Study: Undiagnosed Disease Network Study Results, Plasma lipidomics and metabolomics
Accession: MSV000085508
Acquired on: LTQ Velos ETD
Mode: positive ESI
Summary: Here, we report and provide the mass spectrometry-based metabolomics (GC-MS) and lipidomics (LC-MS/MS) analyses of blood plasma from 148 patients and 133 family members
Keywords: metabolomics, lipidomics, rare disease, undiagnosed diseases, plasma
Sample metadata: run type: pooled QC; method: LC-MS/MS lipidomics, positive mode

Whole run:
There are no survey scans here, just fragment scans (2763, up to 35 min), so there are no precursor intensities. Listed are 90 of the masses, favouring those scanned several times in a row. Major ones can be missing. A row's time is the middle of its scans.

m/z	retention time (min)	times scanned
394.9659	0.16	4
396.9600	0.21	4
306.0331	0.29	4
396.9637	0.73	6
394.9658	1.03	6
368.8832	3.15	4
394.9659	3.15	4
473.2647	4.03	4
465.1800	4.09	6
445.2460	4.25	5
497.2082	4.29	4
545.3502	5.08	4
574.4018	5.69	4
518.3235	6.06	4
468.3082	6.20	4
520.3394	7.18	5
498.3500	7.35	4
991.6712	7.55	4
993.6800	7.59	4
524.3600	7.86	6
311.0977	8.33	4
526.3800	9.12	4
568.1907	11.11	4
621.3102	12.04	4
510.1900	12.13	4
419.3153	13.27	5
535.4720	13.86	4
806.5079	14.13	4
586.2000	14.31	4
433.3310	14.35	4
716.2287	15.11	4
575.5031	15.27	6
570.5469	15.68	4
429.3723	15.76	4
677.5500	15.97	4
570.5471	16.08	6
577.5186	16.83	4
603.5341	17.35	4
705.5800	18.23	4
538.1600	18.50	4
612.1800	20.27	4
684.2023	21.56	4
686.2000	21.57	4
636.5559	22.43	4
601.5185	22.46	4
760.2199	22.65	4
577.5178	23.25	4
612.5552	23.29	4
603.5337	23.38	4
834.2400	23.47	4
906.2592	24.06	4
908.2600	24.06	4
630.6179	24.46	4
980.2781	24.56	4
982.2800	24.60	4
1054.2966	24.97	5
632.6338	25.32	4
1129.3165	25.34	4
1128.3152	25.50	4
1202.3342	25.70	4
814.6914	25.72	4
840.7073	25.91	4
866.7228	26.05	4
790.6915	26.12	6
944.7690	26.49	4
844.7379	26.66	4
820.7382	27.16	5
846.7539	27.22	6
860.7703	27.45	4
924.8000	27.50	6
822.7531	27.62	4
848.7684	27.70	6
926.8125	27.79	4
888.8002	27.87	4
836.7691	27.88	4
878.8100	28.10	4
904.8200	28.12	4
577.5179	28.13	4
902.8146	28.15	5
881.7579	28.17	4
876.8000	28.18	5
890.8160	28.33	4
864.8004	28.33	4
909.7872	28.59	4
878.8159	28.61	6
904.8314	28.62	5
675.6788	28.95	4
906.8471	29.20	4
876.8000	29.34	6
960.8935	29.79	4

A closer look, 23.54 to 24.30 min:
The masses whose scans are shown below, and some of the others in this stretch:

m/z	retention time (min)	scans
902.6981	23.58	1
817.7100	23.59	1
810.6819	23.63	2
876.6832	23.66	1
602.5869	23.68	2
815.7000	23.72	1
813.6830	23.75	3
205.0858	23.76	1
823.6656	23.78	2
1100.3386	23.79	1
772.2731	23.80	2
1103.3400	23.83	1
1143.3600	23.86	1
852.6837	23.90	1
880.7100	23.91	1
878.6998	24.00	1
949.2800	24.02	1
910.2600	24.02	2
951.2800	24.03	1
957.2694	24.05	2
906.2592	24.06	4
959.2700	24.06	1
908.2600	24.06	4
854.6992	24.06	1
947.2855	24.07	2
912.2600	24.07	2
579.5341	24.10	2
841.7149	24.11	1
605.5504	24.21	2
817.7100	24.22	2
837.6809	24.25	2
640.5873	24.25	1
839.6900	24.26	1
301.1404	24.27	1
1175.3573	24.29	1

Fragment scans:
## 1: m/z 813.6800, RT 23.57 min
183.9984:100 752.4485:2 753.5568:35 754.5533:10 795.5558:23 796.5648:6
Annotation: Tentative composition C47H94N2O6P+. This scan alone may not settle the call. Much of the strong signal is not assigned to this ion.

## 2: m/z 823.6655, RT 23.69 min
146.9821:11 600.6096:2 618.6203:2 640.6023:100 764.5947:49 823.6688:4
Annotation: Likely formula C46H93N2O6P ([M+Na]+, ion C46H93N2NaO6P+). (p = 0.92). Likely class: Sphingolipids.
Peak formulas, by exact mass: 823.6688 = C46H93N2NaO6P+ (precursor); 764.5947 = C43H84NNaO6P+ loss of C3H9N; 146.9821 = C2H5NaO4P+

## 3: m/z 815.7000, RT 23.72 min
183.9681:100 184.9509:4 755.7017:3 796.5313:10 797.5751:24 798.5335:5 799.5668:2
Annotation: Tentative composition C47H96N2O6P+. This scan alone may not settle the call.

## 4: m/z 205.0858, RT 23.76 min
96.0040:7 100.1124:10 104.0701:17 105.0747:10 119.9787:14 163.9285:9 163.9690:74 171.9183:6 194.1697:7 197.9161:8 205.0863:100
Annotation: The ion is C12H13O3+. This scan alone may not settle the call.

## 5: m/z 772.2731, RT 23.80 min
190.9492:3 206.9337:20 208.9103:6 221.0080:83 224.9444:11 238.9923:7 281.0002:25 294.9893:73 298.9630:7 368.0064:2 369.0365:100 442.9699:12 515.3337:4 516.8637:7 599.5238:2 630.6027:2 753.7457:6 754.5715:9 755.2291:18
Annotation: Reads as siloxane background ion. This scan alone may not settle the call. (p = 0.93)

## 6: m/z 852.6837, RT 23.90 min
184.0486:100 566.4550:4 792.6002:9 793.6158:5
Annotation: Tentative composition C50H95NO7P+. (p = 0.82) Likely class: Glycerophospholipids. This scan alone may not settle the call.

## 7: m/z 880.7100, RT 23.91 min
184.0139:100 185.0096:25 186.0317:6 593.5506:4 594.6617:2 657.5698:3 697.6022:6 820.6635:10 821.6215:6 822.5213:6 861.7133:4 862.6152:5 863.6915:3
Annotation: The ion is C52H99NO7P+. This scan alone may not settle the call. (p = 0.94).
Peak formulas, by exact mass: 186.0317 = C7H9NO3P+

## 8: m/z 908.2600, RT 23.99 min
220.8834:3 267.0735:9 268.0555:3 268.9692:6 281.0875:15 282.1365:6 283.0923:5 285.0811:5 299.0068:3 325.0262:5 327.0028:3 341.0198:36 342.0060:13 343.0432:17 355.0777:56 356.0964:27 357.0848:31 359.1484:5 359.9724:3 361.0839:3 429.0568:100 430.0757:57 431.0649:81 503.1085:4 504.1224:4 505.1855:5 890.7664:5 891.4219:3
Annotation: Reads as siloxane background ion. This scan alone may not settle the call. (p = 0.93)

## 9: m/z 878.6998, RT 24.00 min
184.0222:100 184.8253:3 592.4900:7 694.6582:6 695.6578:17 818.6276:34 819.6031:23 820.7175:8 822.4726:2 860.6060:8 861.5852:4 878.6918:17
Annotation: Tentative composition C52H97NO7P+. This scan alone may not settle the call. Much of the strong signal is not assigned to this ion.

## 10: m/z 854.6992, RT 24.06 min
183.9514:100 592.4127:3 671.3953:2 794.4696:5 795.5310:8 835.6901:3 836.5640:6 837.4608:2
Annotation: Tentative composition C50H97NO7P+. This scan alone may not settle the call. Much of the strong signal is not assigned to this ion.

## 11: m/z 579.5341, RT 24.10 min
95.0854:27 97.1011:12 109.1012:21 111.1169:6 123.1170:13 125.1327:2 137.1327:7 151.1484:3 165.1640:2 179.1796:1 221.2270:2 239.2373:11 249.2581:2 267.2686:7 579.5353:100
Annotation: The ion is C37H71O4+. (p = 1.00). Likely class: Glycerolipids.
Peak formulas, by exact mass: 579.5353 = C37H71O4+ (precursor); 267.2686 = C18H35O+; 249.2581 = C18H33+; 239.2373 = C16H31O+; 221.2270 = C16H29+; 165.1640 = C12H21+; 151.1484 = C11H19+; 137.1327 = C10H17+; 125.1327 = C9H17+; 123.1170 = C9H15+; 111.1169 = C8H15+; 109.1012 = C8H13+; 97.1011 = C7H13+; 95.0854 = C7H11+

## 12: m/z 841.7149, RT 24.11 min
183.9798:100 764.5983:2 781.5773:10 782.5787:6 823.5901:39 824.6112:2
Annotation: Likely the lipid SM 44:2;O2 (C49H97N2O6P, [M+H]+). This scan alone may not settle the call. (p = 0.81)

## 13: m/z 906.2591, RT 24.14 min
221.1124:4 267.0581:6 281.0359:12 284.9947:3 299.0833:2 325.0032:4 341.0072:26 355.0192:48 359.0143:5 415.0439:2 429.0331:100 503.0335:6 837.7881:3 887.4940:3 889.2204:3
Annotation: Reads as siloxane background ion. This scan alone may not settle the call. (p = 0.93)

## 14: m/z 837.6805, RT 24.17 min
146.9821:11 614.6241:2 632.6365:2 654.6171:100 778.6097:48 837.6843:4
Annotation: Likely the lipid SM 42:1;O2 (C47H95N2O6P, [M+Na]+). (p = 0.83).
Peak formulas, by exact mass: 837.6843 = C47H95N2NaO6P+ (precursor); 778.6097 = C44H86NNaO6P+ loss of C3H9N; 146.9821 = C2H5NaO4P+

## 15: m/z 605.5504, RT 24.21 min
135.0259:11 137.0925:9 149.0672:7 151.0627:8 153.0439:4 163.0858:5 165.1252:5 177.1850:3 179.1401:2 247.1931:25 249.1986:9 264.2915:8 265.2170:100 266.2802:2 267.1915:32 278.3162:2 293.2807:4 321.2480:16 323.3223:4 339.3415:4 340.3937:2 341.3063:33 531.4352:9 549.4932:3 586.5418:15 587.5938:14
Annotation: Tentative composition C39H73O4+. (p = 0.59).
Peak formulas, by exact mass: 341.3063 = C21H41O3+; 265.2170 = C17H29O2+

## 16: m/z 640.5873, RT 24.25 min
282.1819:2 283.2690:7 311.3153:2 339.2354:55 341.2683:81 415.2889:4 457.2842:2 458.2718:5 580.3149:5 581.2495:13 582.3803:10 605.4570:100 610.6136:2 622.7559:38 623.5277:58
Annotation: Tentative composition C39H78NO5+. Much of the strong signal is not assigned to this ion.

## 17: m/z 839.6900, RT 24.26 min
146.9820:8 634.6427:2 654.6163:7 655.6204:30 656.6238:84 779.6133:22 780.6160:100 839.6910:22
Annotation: Tentative composition C47H95N2NaO6P+. What was isolated is the M+2 isotope of that ion. (p = 0.56)

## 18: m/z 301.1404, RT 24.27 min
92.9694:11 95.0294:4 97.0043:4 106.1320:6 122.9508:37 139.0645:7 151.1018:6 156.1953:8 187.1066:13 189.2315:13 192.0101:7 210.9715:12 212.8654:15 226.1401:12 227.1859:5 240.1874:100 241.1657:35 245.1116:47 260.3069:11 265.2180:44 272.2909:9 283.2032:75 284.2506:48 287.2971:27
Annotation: The ion is C16H22NaO4+. This ion alone may not settle the call. Much of the strong signal is not assigned to this ion.

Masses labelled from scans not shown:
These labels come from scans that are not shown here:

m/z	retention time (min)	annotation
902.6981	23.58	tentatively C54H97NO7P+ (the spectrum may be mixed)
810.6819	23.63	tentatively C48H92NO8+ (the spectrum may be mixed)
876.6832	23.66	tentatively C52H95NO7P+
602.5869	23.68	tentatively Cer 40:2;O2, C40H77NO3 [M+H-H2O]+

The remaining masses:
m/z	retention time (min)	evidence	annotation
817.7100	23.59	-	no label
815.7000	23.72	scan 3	tentatively C47H96N2O6P+
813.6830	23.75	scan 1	tentatively C47H94N2O6P+ (the spectrum may be mixed)
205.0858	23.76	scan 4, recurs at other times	probably C12H13O3+ (perhaps background, or a peak's tail)
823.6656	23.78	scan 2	probably C46H93N2O6P [M+Na]+
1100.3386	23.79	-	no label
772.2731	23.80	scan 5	probably a siloxane background ion
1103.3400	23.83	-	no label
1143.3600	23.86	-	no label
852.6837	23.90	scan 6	tentatively C50H95NO7P+
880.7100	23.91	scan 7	probably C52H99NO7P+
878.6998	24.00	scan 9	tentatively C52H97NO7P+ (the spectrum may be mixed)
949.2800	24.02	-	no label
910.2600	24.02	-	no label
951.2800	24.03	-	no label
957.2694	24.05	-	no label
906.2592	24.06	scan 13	probably a siloxane background ion
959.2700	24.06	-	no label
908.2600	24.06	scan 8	probably a siloxane background ion
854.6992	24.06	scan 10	tentatively C50H97NO7P+ (the spectrum may be mixed)
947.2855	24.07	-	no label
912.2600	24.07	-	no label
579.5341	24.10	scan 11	C37H71O4+
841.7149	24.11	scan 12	likely SM 44:2;O2, C49H97N2O6P [M+H]+
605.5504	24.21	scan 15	tentatively C39H73O4+
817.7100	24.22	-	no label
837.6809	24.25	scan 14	likely SM 42:1;O2, C47H95N2O6P [M+Na]+
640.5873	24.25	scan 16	tentatively C39H78NO5+ (the spectrum may be mixed)
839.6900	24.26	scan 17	perhaps an isotope peak of C47H95N2NaO6P+
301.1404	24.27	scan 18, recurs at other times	probably C16H22NaO4+ (the spectrum may be mixed) (perhaps background, or a peak's tail)
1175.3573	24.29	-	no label